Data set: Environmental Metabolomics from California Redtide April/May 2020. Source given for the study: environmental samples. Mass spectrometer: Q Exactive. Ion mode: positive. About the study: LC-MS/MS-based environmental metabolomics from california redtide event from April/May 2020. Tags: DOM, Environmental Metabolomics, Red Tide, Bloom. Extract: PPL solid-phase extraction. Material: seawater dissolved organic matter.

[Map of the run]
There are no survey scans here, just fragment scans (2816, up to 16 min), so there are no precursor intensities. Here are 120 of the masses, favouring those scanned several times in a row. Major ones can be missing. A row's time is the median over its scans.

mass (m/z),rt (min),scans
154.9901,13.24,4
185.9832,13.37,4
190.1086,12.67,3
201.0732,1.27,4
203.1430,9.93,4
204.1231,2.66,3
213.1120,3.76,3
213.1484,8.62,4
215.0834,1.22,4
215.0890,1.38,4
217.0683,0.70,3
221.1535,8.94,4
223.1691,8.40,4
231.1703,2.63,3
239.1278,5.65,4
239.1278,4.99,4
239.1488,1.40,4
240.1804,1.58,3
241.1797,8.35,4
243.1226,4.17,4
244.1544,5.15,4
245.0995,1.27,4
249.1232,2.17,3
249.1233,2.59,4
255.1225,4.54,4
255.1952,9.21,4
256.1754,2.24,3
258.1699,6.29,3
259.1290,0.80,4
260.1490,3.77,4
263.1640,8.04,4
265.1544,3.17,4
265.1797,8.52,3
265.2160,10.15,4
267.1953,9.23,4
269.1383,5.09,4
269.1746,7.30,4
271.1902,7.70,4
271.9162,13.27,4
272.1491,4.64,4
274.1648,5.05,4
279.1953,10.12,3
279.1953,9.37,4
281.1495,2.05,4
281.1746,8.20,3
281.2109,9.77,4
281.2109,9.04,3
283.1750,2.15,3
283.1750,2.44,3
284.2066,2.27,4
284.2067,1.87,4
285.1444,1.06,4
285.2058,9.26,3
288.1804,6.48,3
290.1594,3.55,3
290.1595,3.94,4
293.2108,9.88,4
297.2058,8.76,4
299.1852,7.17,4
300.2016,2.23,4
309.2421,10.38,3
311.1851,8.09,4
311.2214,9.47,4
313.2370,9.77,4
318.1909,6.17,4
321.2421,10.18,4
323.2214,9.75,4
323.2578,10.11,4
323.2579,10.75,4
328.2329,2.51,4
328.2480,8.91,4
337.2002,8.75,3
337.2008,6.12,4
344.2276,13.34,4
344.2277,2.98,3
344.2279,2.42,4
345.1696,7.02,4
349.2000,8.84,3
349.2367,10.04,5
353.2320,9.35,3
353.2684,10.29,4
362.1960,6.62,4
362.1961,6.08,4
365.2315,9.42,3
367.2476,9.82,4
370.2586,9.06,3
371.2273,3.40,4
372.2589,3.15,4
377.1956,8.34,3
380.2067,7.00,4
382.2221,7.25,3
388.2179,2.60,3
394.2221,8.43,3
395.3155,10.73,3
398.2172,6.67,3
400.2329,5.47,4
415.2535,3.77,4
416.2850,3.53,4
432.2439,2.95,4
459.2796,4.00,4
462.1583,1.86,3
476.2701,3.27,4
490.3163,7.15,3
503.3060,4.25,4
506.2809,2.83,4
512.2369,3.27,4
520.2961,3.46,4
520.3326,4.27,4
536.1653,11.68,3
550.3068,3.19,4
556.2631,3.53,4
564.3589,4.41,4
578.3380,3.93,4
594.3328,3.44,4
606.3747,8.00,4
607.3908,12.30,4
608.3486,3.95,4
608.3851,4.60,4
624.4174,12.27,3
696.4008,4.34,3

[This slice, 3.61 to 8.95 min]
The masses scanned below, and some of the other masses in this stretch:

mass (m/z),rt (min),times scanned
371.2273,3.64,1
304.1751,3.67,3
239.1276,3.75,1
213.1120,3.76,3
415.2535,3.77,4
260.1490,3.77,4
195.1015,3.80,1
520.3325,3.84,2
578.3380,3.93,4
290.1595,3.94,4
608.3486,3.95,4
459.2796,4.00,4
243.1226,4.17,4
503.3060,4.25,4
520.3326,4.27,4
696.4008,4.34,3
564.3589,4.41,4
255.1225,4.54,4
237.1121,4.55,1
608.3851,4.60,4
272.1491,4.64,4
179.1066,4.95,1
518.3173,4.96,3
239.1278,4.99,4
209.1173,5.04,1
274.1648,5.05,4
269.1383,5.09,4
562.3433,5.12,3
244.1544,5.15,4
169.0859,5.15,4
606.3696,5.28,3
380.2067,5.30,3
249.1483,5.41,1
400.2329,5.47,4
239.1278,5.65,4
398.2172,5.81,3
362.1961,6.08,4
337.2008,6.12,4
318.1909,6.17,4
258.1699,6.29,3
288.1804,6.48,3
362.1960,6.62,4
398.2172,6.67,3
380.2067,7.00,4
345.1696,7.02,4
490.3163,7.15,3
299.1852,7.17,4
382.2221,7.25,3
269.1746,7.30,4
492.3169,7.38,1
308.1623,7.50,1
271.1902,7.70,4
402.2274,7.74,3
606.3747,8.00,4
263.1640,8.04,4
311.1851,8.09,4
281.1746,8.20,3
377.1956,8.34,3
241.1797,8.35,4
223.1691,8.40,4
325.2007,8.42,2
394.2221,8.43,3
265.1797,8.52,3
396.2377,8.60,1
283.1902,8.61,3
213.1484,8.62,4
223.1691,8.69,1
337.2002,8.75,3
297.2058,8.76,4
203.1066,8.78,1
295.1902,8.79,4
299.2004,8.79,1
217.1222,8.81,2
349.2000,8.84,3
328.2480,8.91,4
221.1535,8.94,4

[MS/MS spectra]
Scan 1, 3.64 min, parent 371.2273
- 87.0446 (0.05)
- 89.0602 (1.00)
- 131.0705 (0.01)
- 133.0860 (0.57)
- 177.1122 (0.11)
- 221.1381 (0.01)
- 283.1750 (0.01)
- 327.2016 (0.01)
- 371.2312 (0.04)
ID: The ion is C16H35O9+. (p = 0.99). Likely class: Organooxygen compounds. Possibly formed in the source.
Annotated peaks:
  m/z 87.0446 C4H7O2+
  m/z 89.0602 C4H9O2+
  m/z 177.1122 C8H17O4+ loss of C8H18O5
  m/z 371.2312 C16H35O9+ (precursor)

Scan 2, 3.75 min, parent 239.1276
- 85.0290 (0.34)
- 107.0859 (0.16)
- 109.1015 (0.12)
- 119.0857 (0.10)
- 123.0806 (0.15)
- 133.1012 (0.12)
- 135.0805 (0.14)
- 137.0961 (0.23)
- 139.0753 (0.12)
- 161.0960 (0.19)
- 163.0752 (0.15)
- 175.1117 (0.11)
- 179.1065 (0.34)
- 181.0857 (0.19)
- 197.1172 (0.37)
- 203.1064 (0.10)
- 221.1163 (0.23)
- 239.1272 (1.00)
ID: Likely formula C13H18O4 ([M+H]+, ion C13H19O4+). (p = 0.91).
Annotated peaks:
  m/z 85.0290 C4H5O2+ loss of C9H14O2
  m/z 107.0859 C8H11+ loss of C5H8O4
  m/z 109.1015 C8H13+ loss of C5H6O4
  m/z 119.0857 C9H11+ loss of C4H8O4
  m/z 139.0753 C8H11O2+ loss of C5H8O2
  m/z 161.0960 C11H13O+ loss of C2H6O3
  m/z 163.0752 C10H11O2+ loss of C3H8O2
  m/z 175.1117 C12H15O+ loss of CH2O2 + H2O
  m/z 179.1065 C11H15O2+ loss of C2H4O2
  m/z 181.0857 C10H13O3+ loss of C3H6O
  m/z 197.1172 C11H17O3+ loss of C2H2O
  m/z 203.1064 C13H15O2+ loss of 2 H2O
  m/z 239.1272 C13H19O4+ (precursor)

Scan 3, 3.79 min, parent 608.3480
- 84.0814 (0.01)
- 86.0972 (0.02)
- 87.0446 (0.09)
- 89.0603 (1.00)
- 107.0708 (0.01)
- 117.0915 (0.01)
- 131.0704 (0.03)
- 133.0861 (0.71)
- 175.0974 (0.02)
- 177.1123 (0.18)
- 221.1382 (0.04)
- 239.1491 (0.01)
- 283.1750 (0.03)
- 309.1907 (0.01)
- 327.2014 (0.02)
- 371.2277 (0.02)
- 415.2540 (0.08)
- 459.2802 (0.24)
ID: Likely formula C25H50O15 ([M+NH4]+, ion C25H54NO15+). (p = 0.93). Likely class: Organooxygen compounds.
Annotated peaks:
  m/z 87.0446 C4H7O2+
  m/z 89.0603 C4H9O2+
  m/z 177.1123 C8H17O4+
  m/z 415.2540 C18H39O10+ loss of C7H15NO5
  m/z 459.2802 C20H43O11+ loss of C5H11NO4
Structure candidates for C25H50O15 [M+NH4]+, most likely first:
  OCCOCCOCCOCCOCCOCCOCCOCCOCCOCCOC1OCC(O)C(O)C1O (in silico) 0.13
  OCCOCCOCCOCCOCCOCCOCCOCCOCCOCCOC1OC(CO)C(O)C1O (in silico) 0.06
  O=C(O)OCCOCCOCCOCCOCCOCCOCCOCCOCCOCCOCCOCCO 0.04
  not listed 0.77

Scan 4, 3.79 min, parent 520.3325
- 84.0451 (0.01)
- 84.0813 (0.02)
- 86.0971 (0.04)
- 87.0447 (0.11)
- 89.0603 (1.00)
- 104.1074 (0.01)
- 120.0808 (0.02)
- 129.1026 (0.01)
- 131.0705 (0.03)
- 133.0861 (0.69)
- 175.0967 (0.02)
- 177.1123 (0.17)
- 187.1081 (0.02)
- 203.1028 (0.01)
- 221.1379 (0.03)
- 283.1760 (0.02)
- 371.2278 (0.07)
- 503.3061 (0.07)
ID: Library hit: undecaethylene glycol; C22H46O12; [M+NH4]+; OCCOCCOCCOCCOCCOCCOCCOCCOCCOCCOCCO. (Organooxygen compounds).
Annotated peaks:
  m/z 87.0447 C4H7O2+
  m/z 89.0603 C4H9O2+ (piece *CCOCCO)
  m/z 131.0705 C6H11O3+
  m/z 175.0967 C8H15O4+
  m/z 177.1123 C8H17O4+ (piece *CCOCCOCCOCCO)
  m/z 503.3061 C22H47O12+ loss of NH3

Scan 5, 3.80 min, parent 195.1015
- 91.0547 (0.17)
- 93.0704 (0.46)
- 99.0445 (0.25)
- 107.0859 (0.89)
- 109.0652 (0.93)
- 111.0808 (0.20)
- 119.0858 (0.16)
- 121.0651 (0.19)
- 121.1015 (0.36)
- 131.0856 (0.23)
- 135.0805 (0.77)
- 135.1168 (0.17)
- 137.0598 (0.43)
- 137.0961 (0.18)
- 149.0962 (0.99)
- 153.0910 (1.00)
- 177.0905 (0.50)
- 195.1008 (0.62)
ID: The ion is C11H15O3+. (p = 1.00).
Annotated peaks:
  m/z 91.0547 C7H7+ loss of C4H8O3
  m/z 93.0704 C7H9+ loss of C4H6O3
  m/z 99.0445 C5H7O2+ loss of C6H8O
  m/z 107.0859 C8H11+ loss of C3H4O3
  m/z 109.0652 C7H9O+ loss of C4H6O2
  m/z 111.0808 C7H11O+ loss of C4H4O2
  m/z 119.0858 C9H11+ loss of C2H4O3
  m/z 121.0651 C8H9O+ loss of C3H6O2
  m/z 131.0856 C10H11+ loss of CH2O2 + H2O
  m/z 137.0598 C8H9O2+ loss of C3H6O
  m/z 153.0910 C9H13O2+ loss of C2H2O
  m/z 177.0905 C11H13O2+ loss of H2O
  m/z 195.1008 C11H15O3+ (precursor)

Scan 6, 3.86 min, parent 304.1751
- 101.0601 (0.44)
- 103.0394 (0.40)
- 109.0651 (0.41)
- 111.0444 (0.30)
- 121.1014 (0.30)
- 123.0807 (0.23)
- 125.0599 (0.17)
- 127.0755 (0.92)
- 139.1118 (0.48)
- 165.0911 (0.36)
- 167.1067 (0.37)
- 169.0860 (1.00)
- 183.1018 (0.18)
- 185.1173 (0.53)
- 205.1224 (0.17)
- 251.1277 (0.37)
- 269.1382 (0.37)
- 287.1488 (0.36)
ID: Likely formula C14H22O6 ([M+NH4]+, ion C14H26NO6+). (p = 0.99).
Annotated peaks:
  m/z 101.0601 C5H9O2+
  m/z 103.0394 C4H7O3+
  m/z 109.0651 C7H9O+ loss of C7H17NO5
  m/z 111.0444 C6H7O2+ loss of C8H19NO4
  m/z 125.0599 C7H9O2+ loss of C7H17NO4
  m/z 127.0755 C7H11O2+ loss of C7H15NO4
  m/z 139.1118 C9H15O+ loss of C5H11NO5
  m/z 165.0911 C10H13O2+
  m/z 167.1067 C10H15O2+ loss of C4H11NO4
  m/z 169.0860 C9H13O3+ loss of C5H13NO3
  m/z 183.1018 C10H15O3+ loss of C4H11NO3
  m/z 185.1173 C10H17O3+ loss of C4H9NO3
  m/z 205.1224 C13H17O2+
  m/z 251.1277 C14H19O4+ loss of 2 H2O + NH3
  m/z 269.1382 C14H21O5+ loss of H2O + NH3
  m/z 287.1488 C14H23O6+ loss of NH3

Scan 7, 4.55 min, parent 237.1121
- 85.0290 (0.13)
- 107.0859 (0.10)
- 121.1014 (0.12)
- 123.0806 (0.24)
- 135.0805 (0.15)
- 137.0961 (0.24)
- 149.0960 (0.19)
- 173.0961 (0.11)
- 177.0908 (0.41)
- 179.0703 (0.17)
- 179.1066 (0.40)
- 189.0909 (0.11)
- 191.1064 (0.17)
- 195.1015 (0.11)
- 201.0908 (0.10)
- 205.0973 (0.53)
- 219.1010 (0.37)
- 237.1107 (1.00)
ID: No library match. Formula: undetermined. Losses from the precursor: H2O to 219.1010, C2H2O to 195.1015, CH2O2 to 191.1064, C2H4O2 to 177.0908. Small ions: 173.0961 C12H13O+, 107.0859 C8H11+, 85.0290 C4H5O2+.

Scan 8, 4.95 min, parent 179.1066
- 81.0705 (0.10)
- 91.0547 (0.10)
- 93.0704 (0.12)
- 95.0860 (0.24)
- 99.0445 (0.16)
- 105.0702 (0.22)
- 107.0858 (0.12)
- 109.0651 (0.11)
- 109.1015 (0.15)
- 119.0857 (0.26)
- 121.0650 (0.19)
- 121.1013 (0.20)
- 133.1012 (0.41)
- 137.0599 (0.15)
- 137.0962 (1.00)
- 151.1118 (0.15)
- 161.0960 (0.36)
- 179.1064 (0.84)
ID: The ion is C11H15O2+. (p = 1.00).
Annotated peaks:
  m/z 81.0705 C6H9+ loss of C5H6O2
  m/z 91.0547 C7H7+ loss of C4H8O2
  m/z 93.0704 C7H9+ loss of C4H6O2
  m/z 95.0860 C7H11+ loss of C4H4O2
  m/z 99.0445 C5H7O2+ loss of C6H8
  m/z 105.0702 C8H9+ loss of C3H6O2
  m/z 107.0858 C8H11+ loss of C3H4O2
  m/z 109.0651 C7H9O+ loss of C4H6O
  m/z 109.1015 C8H13+ loss of C3H2O2
  m/z 119.0857 C9H11+ loss of C2H4O2
  m/z 121.0650 C8H9O+ loss of C3H6O
  m/z 137.0599 C8H9O2+ loss of C3H6
  m/z 151.1118 C10H15O+ loss of CO
  m/z 161.0960 C11H13O+ loss of H2O
  m/z 179.1064 C11H15O2+ (precursor)

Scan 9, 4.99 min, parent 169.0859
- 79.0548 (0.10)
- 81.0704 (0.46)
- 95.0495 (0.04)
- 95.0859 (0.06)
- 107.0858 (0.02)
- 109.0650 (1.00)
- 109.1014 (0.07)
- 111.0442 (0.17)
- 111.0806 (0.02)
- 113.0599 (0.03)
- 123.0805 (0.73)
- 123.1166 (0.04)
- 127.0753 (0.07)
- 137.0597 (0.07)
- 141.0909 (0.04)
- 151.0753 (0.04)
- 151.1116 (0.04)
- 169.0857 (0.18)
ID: The ion is C9H13O3+. (p = 1.00).
Annotated peaks:
  m/z 79.0548 C6H7+ loss of C3H6O3
  m/z 81.0704 C6H9+ loss of C3H4O3
  m/z 95.0495 C6H7O+ loss of C3H6O2
  m/z 95.0859 C7H11+ loss of C2H2O3
  m/z 109.0650 C7H9O+ loss of C2H4O2
  m/z 111.0442 C6H7O2+ loss of C3H6O
  m/z 127.0753 C7H11O2+ loss of C2H2O
  m/z 137.0597 C8H9O2+ loss of CH4O
  m/z 141.0909 C8H13O2+ loss of CO
  m/z 169.0857 C9H13O3+ (precursor)

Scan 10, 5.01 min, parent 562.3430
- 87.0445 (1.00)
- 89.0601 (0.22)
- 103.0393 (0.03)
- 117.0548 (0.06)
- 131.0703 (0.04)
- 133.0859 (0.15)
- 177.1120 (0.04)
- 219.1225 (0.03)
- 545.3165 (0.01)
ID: Likely formula C24H48O13 ([M+NH4]+, ion C24H52NO13+). (p = 1.00). Likely class: Organooxygen compounds.
Annotated peaks:
  m/z 87.0445 C4H7O2+
  m/z 89.0601 C4H9O2+
  m/z 117.0548 C5H9O3+
  m/z 131.0703 C6H11O3+
Structure candidates for C24H48O13 [M+NH4]+, most likely first:
  CC(=O)OCCOCCOCCOCCOCCOCCOCCOCCOCCOCCOCCO (in silico) 0.22
  not listed 0.78

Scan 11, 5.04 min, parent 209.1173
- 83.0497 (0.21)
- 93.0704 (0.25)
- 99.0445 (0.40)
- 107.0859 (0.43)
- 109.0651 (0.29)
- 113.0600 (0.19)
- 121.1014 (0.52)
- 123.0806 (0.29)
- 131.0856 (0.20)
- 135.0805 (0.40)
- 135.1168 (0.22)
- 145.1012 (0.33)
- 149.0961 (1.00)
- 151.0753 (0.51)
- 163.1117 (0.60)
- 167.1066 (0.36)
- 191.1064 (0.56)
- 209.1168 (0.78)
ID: The ion is C12H17O3+. (p = 1.00).
Annotated peaks:
  m/z 83.0497 C5H7O+ loss of C7H10O2
  m/z 93.0704 C7H9+ loss of C5H8O3
  m/z 99.0445 C5H7O2+ loss of C7H10O
  m/z 107.0859 C8H11+ loss of C4H6O3
  m/z 109.0651 C7H9O+ loss of C5H8O2
  m/z 113.0600 C6H9O2+ loss of C6H8O
  m/z 131.0856 C10H11+ loss of C2H6O3
  m/z 145.1012 C11H13+ loss of CH2O2 + H2O
  m/z 151.0753 C9H11O2+ loss of C3H6O
  m/z 163.1117 C11H15O+ loss of CH2O2
  m/z 167.1066 C10H15O2+ loss of C2H2O
  m/z 191.1064 C12H15O2+ loss of H2O
  m/z 209.1168 C12H17O3+ (precursor)

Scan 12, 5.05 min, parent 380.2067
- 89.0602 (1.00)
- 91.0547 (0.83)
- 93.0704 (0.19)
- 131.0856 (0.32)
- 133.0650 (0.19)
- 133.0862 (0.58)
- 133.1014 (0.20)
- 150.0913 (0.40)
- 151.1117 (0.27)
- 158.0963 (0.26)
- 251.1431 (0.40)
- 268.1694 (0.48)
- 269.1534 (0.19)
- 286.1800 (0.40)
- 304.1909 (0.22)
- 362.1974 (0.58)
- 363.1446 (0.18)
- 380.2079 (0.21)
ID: Likely formula C20H29NO6 ([M+H]+, ion C20H30NO6+). (p = 0.95).
Annotated peaks:
  m/z 89.0602 C4H9O2+
  m/z 91.0547 C7H7+
  m/z 93.0704 C7H9+
  m/z 131.0856 C10H11+
  m/z 133.0650 C9H9O+
  m/z 150.0913 C9H12NO+
  m/z 151.1117 C10H15O+
  m/z 158.0963 C11H12N+
  m/z 251.1431 C18H19O+
  m/z 268.1694 C18H22NO+
  m/z 269.1534 C18H21O2+
  m/z 286.1800 C18H24NO2+ loss of C2H6O4
  m/z 304.1909 C18H26NO3+ loss of C2H4O3
  m/z 362.1974 C20H28NO5+ loss of H2O
  m/z 380.2079 C20H30NO6+ (precursor)

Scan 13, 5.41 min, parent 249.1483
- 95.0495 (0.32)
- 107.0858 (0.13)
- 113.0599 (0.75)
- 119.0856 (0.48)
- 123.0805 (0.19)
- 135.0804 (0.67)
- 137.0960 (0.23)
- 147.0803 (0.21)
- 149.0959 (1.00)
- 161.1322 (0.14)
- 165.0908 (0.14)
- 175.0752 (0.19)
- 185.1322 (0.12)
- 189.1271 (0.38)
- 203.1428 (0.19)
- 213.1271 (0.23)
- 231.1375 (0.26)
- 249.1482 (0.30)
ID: Likely formula C15H20O3 ([M+H]+, ion C15H21O3+). (p = 0.73).
Annotated peaks:
  m/z 95.0495 C6H7O+ loss of C9H14O2
  m/z 107.0858 C8H11+ loss of C7H10O3
  m/z 113.0599 C6H9O2+ loss of C9H12O
  m/z 119.0856 C9H11+ loss of C6H10O3
  m/z 147.0803 C10H11O+ loss of C5H10O2
  m/z 161.1322 C12H17+ loss of C3H4O3
  m/z 165.0908 C10H13O2+ loss of C5H8O
  m/z 175.0752 C11H11O2+ loss of C4H10O
  m/z 185.1322 C14H17+ loss of CH2O2 + H2O
  m/z 189.1271 C13H17O+ loss of C2H4O2
  m/z 203.1428 C14H19O+ loss of CH2O2
  m/z 213.1271 C15H17O+ loss of 2 H2O
  m/z 249.1482 C15H21O3+ (precursor)

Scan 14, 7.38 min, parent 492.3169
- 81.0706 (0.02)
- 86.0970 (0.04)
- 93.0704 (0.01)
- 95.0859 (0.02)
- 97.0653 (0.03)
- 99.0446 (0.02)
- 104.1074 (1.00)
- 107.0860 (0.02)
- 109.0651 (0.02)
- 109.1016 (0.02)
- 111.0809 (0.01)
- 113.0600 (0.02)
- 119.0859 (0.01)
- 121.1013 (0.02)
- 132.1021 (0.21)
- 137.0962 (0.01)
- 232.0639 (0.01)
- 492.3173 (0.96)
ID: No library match. Candidate ion formulas, none certain: C24H46NO9+ 0.80. Small ions: 132.1021 C6H14NO2+, 104.1074 C5H14NO+. Commonly read as 104.1074 (choline), though other structures fit.

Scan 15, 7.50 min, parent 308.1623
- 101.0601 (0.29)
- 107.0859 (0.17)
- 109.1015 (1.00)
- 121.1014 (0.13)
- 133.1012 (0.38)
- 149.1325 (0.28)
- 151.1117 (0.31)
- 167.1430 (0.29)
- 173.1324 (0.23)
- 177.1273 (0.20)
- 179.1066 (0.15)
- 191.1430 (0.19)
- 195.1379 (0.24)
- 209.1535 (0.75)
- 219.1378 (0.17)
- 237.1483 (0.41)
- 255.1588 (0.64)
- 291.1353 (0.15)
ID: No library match. Formula: undetermined. Losses from the precursor: C2H8NO4P to 167.1430. Small ions: 173.1324 C13H17+, 167.1430 C11H19O+, 151.1117 C10H15O+, 149.1325 C11H17+, 109.1015 C8H13+, 107.0859 C8H11+, 101.0601 C5H9O2+.

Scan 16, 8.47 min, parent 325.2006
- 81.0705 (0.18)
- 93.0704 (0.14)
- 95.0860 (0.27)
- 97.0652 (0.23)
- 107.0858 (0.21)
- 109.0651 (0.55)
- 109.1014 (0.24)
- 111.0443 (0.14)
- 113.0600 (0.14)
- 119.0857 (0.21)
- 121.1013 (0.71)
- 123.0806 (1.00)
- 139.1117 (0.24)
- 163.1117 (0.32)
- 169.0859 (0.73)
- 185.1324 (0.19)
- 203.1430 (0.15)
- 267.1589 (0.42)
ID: The ion is C18H29O5+. (p = 0.99).
Annotated peaks:
  m/z 81.0705 C6H9+
  m/z 93.0704 C7H9+
  m/z 95.0860 C7H11+
  m/z 97.0652 C6H9O+
  m/z 107.0858 C8H11+
  m/z 109.0651 C7H9O+
  m/z 109.1014 C8H13+
  m/z 111.0443 C6H7O2+
  m/z 113.0600 C6H9O2+
  m/z 119.0857 C9H11+
  m/z 139.1117 C9H15O+ loss of C9H14O4
  m/z 163.1117 C11H15O+ loss of C7H14O4
  m/z 169.0859 C9H13O3+ loss of C9H16O2
  m/z 203.1430 C14H19O+ loss of C4H10O4
  m/z 267.1589 C15H23O4+ loss of C3H6O

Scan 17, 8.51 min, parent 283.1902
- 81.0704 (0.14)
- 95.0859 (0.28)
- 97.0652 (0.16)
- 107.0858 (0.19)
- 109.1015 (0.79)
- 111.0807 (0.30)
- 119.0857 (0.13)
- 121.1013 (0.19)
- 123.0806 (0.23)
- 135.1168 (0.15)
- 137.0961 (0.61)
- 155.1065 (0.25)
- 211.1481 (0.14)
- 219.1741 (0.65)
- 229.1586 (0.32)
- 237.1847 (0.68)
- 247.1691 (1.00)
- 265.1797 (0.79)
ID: The ion is C16H27O4+. (p = 1.00).
Annotated peaks:
  m/z 81.0704 C6H9+
  m/z 95.0859 C7H11+ loss of C9H16O4
  m/z 97.0652 C6H9O+ loss of C10H18O3
  m/z 107.0858 C8H11+ loss of C8H16O4
  m/z 109.1015 C8H13+ loss of C8H14O4
  m/z 111.0807 C7H11O+ loss of C9H16O3
  m/z 119.0857 C9H11+ loss of C7H16O4
  m/z 155.1065 C9H15O2+ loss of C7H12O2
  m/z 211.1481 C16H19+
  m/z 219.1741 C15H23O+ loss of CH2O2 + H2O
  m/z 229.1586 C16H21O+ loss of 3 H2O
  m/z 237.1847 C15H25O2+ loss of CH2O2
  m/z 247.1691 C16H23O2+ loss of 2 H2O
  m/z 265.1797 C16H25O3+ loss of H2O

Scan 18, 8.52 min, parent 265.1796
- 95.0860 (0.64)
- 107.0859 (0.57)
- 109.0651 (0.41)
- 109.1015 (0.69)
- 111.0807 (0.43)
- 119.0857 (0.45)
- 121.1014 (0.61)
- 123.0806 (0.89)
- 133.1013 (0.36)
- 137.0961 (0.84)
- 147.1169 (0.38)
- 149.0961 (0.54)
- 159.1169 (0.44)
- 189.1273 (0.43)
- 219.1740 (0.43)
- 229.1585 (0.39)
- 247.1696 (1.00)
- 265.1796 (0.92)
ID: The ion is C16H25O3+. (p = 0.99).
Annotated peaks:
  m/z 95.0860 C7H11+ loss of C9H14O3
  m/z 107.0859 C8H11+ loss of C8H14O3
  m/z 109.0651 C7H9O+ loss of C9H16O2
  m/z 109.1015 C8H13+ loss of C8H12O3
  m/z 111.0807 C7H11O+ loss of C9H14O2
  m/z 119.0857 C9H11+ loss of C7H14O3
  m/z 147.1169 C11H15+ loss of C5H10O3
  m/z 159.1169 C12H15+ loss of C4H10O3
  m/z 189.1273 C13H17O+ loss of C3H8O2
  m/z 219.1740 C15H23O+ loss of CH2O2
  m/z 229.1585 C16H21O+ loss of 2 H2O
  m/z 247.1696 C16H23O2+ loss of H2O
  m/z 265.1796 C16H25O3+ (precursor)

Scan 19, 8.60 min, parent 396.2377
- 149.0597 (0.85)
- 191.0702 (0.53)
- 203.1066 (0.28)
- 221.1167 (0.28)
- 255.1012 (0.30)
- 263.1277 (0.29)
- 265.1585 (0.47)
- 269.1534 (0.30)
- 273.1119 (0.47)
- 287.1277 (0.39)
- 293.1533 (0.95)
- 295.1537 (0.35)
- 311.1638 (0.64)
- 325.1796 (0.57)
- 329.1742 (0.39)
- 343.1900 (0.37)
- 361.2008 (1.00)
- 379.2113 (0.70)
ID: Likely formula C21H30O6 ([M+NH4]+, ion C21H34NO6+). (p = 0.99).
Annotated peaks:
  m/z 149.0597 C9H9O2+
  m/z 191.0702 C11H11O3+
  m/z 203.1066 C13H15O2+ loss of C8H19NO4
  m/z 263.1277 C15H19O4+ loss of C6H15NO2
  m/z 265.1585 C19H21O+
  m/z 269.1534 C18H21O2+
  m/z 295.1537 C16H23O5+ loss of C5H11NO
  m/z 361.2008 C21H29O5+ loss of H2O + NH3
  m/z 379.2113 C21H31O6+ loss of NH3

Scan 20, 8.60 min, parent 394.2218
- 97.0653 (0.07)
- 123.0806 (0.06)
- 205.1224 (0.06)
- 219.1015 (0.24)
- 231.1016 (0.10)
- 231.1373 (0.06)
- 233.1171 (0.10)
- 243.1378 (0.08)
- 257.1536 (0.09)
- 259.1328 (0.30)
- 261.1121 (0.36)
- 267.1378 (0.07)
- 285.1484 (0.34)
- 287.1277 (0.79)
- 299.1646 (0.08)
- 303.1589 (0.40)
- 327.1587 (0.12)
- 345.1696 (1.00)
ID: Likely formula C21H28O6 ([M+NH4]+, ion C21H32NO6+). (p = 0.97).
Annotated peaks:
  m/z 97.0653 C6H9O+
  m/z 205.1224 C13H17O2+ loss of C8H15NO4
  m/z 219.1015 C13H15O3+ loss of C8H17NO3
  m/z 231.1016 C14H15O3+ loss of C7H17NO3
  m/z 233.1171 C14H17O3+ loss of C7H15NO3
  m/z 243.1378 C16H19O2+ loss of C5H13NO4
  m/z 257.1536 C17H21O2+ loss of C4H11NO4
  m/z 259.1328 C16H19O3+ loss of C5H13NO3
  m/z 261.1121 C15H17O4+ loss of C6H15NO2
  m/z 267.1378 C18H19O2+
  m/z 285.1484 C18H21O3+
  m/z 299.1646 C19H23O3+
  m/z 303.1589 C18H23O4+ loss of C3H9NO2
  m/z 345.1696 C20H25O5+

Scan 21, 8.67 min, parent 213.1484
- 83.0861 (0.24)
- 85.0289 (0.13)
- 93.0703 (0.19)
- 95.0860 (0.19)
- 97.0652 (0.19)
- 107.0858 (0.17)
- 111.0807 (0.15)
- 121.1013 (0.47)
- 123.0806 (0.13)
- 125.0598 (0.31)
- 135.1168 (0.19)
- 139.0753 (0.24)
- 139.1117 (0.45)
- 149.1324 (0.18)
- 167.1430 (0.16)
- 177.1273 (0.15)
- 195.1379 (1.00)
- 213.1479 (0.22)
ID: Likely formula C12H20O3 ([M+H]+, ion C12H21O3+). (p = 0.95).
Annotated peaks:
  m/z 83.0861 C6H11+ loss of C6H10O3
  m/z 85.0289 C4H5O2+ loss of C8H16O
  m/z 93.0703 C7H9+ loss of C5H12O3
  m/z 95.0860 C7H11+ loss of C5H10O3
  m/z 97.0652 C6H9O+ loss of C6H12O2
  m/z 107.0858 C8H11+ loss of C4H10O3
  m/z 111.0807 C7H11O+ loss of C5H10O2
  m/z 125.0598 C7H9O2+ loss of C5H12O
  m/z 139.0753 C8H11O2+ loss of C4H10O
  m/z 139.1117 C9H15O+ loss of C3H6O2
  m/z 149.1324 C11H17+ loss of CH2O2 + H2O
  m/z 167.1430 C11H19O+ loss of CH2O2
  m/z 177.1273 C12H17O+ loss of 2 H2O
  m/z 195.1379 C12H19O2+ loss of H2O
  m/z 213.1479 C12H21O3+ (precursor)

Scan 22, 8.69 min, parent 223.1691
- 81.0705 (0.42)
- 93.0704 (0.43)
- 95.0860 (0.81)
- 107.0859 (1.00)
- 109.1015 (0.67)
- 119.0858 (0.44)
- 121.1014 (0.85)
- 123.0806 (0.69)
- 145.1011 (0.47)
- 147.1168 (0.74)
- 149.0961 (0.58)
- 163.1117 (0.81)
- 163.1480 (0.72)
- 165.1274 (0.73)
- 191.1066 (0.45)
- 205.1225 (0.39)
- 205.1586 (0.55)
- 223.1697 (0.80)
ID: The ion is C14H23O2+. (p = 1.00).
Annotated peaks:
  m/z 81.0705 C6H9+ loss of C8H14O2
  m/z 93.0704 C7H9+ loss of C7H14O2
  m/z 95.0860 C7H11+ loss of C7H12O2
  m/z 107.0859 C8H11+ loss of C6H12O2
  m/z 109.1015 C8H13+ loss of C6H10O2
  m/z 119.0858 C9H11+ loss of C5H12O2
  m/z 145.1011 C11H13+
  m/z 147.1168 C11H15+ loss of C3H8O2
  m/z 163.1117 C11H15O+ loss of C3H8O
  m/z 163.1480 C12H19+ loss of C2H4O2
  m/z 165.1274 C11H17O+ loss of C3H6O
  m/z 205.1586 C14H21O+ loss of H2O
  m/z 223.1697 C14H23O2+ (precursor)

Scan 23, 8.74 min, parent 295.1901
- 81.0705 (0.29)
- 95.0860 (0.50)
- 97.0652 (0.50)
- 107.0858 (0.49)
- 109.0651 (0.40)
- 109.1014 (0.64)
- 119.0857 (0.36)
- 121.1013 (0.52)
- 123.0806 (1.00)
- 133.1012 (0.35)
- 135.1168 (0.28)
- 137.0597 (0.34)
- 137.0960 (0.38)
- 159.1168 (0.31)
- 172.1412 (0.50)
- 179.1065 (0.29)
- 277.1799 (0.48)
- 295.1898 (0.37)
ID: The ion is C17H27O4+. (p = 0.99).
Annotated peaks:
  m/z 81.0705 C6H9+
  m/z 95.0860 C7H11+
  m/z 97.0652 C6H9O+ loss of C11H18O3
  m/z 107.0858 C8H11+ loss of C9H16O4
  m/z 109.0651 C7H9O+ loss of C10H18O3
  m/z 109.1014 C8H13+ loss of C9H14O4
  m/z 119.0857 C9H11+ loss of C8H16O4
  m/z 137.0597 C8H9O2+ loss of C9H18O2
  m/z 159.1168 C12H15+ loss of C5H12O4
  m/z 179.1065 C11H15O2+ loss of C6H12O2
  m/z 277.1799 C17H25O3+ loss of H2O
  m/z 295.1898 C17H27O4+ (precursor)

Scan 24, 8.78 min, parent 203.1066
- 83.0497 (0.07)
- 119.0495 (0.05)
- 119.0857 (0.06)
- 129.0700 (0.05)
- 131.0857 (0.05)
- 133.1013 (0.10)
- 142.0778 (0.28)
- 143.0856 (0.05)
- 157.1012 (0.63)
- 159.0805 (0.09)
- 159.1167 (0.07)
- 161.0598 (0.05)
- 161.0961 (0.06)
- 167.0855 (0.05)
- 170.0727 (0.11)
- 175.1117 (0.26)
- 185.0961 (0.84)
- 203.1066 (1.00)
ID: The ion is C13H15O2+. (p = 0.99).
Annotated peaks:
  m/z 83.0497 C5H7O+ loss of C8H8O
  m/z 119.0495 C8H7O+ loss of C5H8O
  m/z 119.0857 C9H11+ loss of C4H4O2
  m/z 129.0700 C10H9+ loss of C3H6O2
  m/z 131.0857 C10H11+ loss of C3H4O2
  m/z 142.0778 C11H10+•
  m/z 143.0856 C11H11+ loss of C2H4O2
  m/z 157.1012 C12H13+ loss of CH2O2
  m/z 159.0805 C11H11O+ loss of C2H4O
  m/z 159.1167 C12H15+ loss of CO2
  m/z 161.0598 C10H9O2+ loss of C3H6
  m/z 161.0961 C11H13O+ loss of C2H2O
  m/z 167.0855 C13H11+ loss of 2 H2O
  m/z 170.0727 C12H10O+•
  m/z 175.1117 C12H15O+ loss of CO
  m/z 185.0961 C13H13O+ loss of H2O
  m/z 203.1066 C13H15O2+ (precursor)

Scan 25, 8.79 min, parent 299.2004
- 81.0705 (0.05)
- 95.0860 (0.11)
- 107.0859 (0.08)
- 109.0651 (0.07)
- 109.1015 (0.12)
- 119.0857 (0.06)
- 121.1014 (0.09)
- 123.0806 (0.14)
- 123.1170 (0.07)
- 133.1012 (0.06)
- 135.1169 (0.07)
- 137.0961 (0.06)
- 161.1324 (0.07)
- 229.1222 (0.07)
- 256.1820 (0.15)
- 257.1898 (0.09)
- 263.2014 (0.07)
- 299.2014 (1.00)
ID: The ion is C20H27O2+. (p = 0.99).
Annotated peaks:
  m/z 81.0705 C6H9+
  m/z 95.0860 C7H11+
  m/z 107.0859 C8H11+ loss of C12H16O2
  m/z 109.0651 C7H9O+ loss of C13H18O
  m/z 109.1015 C8H13+ loss of C12H14O2
  m/z 119.0857 C9H11+ loss of C11H16O2
  m/z 123.1170 C9H15+ loss of C11H12O2
  m/z 161.1324 C12H17+ loss of C8H10O2
  m/z 229.1222 C15H17O2+ loss of C5H10
  m/z 256.1820 C18H24O+•
  m/z 257.1898 C18H25O+ loss of C2H2O
  m/z 299.2014 C20H27O2+ (precursor)

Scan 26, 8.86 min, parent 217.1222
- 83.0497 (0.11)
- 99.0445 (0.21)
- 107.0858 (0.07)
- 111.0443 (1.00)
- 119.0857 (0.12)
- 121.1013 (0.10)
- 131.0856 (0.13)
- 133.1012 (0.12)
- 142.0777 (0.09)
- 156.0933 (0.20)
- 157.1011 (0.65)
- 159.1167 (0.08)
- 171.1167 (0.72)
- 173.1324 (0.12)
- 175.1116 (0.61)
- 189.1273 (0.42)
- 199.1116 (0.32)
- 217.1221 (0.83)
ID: The ion is C14H17O2+. (p = 1.00).
Annotated peaks:
  m/z 83.0497 C5H7O+ loss of C9H10O
  m/z 99.0445 C5H7O2+ loss of C9H10
  m/z 107.0858 C8H11+ loss of C6H6O2
  m/z 111.0443 C6H7O2+ loss of C8H10
  m/z 119.0857 C9H11+ loss of C5H6O2
  m/z 131.0856 C10H11+ loss of C4H6O2
  m/z 156.0933 C12H12+•
  m/z 157.1011 C12H13+ loss of C2H4O2
  m/z 159.1167 C12H15+ loss of C2H2O2
  m/z 171.1167 C13H15+ loss of CH2O2
  m/z 173.1324 C13H17+ loss of CO2
  m/z 175.1116 C12H15O+ loss of C2H2O
  m/z 189.1273 C13H17O+ loss of CO
  m/z 199.1116 C14H15O+ loss of H2O
  m/z 217.1221 C14H17O2+ (precursor)

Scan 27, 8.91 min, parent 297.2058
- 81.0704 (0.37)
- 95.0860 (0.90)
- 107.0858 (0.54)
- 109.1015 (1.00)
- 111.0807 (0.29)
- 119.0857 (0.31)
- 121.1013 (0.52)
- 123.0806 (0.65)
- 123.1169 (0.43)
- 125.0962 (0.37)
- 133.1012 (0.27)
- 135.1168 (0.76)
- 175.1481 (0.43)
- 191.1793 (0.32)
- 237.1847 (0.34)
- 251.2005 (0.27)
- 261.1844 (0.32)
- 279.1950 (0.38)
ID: The ion is C17H29O4+. (p = 0.97).
Annotated peaks:
  m/z 81.0704 C6H9+
  m/z 95.0860 C7H11+
  m/z 107.0858 C8H11+ loss of C9H18O4
  m/z 109.1015 C8H13+ loss of C9H16O4
  m/z 111.0807 C7H11O+ loss of C10H18O3
  m/z 119.0857 C9H11+ loss of C8H18O4
  m/z 123.1169 C9H15+ loss of C8H14O4
  m/z 125.0962 C8H13O+ loss of C9H16O3
  m/z 175.1481 C13H19+ loss of C4H10O4
  m/z 191.1793 C14H23+ loss of C3H6O4
  m/z 237.1847 C15H25O2+ loss of C2H4O2
  m/z 251.2005 C16H27O2+ loss of CH2O2

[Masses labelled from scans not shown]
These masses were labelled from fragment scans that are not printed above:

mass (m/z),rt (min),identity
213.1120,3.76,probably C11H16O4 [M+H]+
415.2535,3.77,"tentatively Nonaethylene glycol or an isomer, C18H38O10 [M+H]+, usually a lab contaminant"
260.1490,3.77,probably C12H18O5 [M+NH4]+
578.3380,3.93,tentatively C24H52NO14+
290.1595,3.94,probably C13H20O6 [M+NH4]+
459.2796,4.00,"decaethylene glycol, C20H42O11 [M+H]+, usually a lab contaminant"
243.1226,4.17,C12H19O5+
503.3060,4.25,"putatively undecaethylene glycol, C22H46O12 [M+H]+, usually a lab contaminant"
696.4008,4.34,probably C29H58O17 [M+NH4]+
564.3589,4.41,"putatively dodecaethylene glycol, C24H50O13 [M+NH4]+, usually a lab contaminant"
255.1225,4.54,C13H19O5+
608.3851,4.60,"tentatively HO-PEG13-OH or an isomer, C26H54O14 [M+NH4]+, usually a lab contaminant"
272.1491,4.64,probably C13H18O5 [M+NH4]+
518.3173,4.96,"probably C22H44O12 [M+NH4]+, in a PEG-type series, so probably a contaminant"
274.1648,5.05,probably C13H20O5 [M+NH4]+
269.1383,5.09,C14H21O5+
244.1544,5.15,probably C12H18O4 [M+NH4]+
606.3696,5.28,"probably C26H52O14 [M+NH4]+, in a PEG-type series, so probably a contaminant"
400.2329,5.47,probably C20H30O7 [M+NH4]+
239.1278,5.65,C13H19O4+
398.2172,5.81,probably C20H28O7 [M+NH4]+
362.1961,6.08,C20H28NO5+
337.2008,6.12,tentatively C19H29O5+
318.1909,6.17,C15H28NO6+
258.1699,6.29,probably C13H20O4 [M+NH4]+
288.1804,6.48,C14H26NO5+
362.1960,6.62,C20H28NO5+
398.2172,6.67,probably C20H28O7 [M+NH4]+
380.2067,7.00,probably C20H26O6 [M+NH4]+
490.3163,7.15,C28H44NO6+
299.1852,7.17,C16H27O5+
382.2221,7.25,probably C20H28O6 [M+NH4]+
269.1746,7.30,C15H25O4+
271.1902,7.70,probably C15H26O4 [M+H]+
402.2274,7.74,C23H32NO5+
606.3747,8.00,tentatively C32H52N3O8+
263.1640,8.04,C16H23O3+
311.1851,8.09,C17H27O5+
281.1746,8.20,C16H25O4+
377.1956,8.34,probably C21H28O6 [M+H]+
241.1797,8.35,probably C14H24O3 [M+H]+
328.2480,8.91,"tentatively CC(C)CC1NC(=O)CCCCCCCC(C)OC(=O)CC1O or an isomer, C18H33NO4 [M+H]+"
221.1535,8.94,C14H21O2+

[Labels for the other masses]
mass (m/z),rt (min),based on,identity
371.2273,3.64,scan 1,"C16H35O9+, in a PEG-type series, so probably a contaminant"
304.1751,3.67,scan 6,probably C14H22O6 [M+NH4]+
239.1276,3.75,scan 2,probably C13H18O4 [M+H]+
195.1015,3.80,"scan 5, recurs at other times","C11H15O3+ (perhaps background, or a peak's tail)"
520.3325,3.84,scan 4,"putatively undecaethylene glycol, C22H46O12 [M+NH4]+, usually a lab contaminant"
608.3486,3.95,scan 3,probably C25H50O15 [M+NH4]+
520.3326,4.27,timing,"probably [M+NH4]+ of the molecule that gives 503.3060 (putatively undecaethylene glycol), usually a lab contaminant"
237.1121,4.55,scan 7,no label
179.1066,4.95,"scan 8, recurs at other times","C11H15O2+ (perhaps background, or a peak's tail)"
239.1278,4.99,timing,probably [M+H-H2O]+ of the molecule that gives 274.1648 (C13H20O5)
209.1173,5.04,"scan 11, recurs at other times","C12H17O3+ (perhaps background, or a peak's tail)"
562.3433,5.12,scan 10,"probably C24H48O13 [M+NH4]+, in a PEG-type series, so probably a contaminant"
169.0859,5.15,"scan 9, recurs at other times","C9H13O3+ (perhaps background, or a peak's tail)"
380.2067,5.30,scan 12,probably C20H29NO6 [M+H]+
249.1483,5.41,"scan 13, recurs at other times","probably C15H20O3 [M+H]+ (perhaps background, or a peak's tail)"
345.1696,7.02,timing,probably [M+H-H2O]+ of the molecule that gives 380.2067 (C20H26O6)
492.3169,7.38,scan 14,no label
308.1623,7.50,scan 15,no label
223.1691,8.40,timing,probably [M+H-H2O]+ of the molecule that gives 241.1797 (C14H24O3)
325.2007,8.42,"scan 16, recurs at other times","C18H29O5+ (perhaps background, or a peak's tail)"
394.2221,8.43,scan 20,probably C21H28O6 [M+NH4]+
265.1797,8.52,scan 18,C16H25O3+
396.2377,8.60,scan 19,probably C21H30O6 [M+NH4]+
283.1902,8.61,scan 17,C16H27O4+
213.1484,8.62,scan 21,probably C12H20O3 [M+H]+
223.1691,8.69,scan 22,C14H23O2+
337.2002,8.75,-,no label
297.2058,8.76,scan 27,C17H29O4+
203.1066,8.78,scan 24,C13H15O2+
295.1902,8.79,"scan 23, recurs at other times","C17H27O4+ (perhaps background, or a peak's tail)"
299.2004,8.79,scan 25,C20H27O2+
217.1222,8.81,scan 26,C14H17O2+
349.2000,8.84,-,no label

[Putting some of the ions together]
- At 4.25 min, 2 masses probably come from one molecule, putatively undecaethylene glycol (C22H46O12), usually a lab contaminant: 503.3060 [M+H]+ and 520.3326 [M+NH4]+.
- At 5.05 min, 2 masses probably come from one molecule, C13H20O5: 274.1648 [M+NH4]+ and 239.1278 [M+H-H2O]+.
- At 7.00 min, 2 masses probably come from one molecule, C20H26O6: 380.2067 [M+NH4]+ and 345.1696 [M+H-H2O]+.
- At 8.35 min, 2 masses probably come from one molecule, C14H24O3: 241.1797 [M+H]+ and 223.1691 [M+H-H2O]+.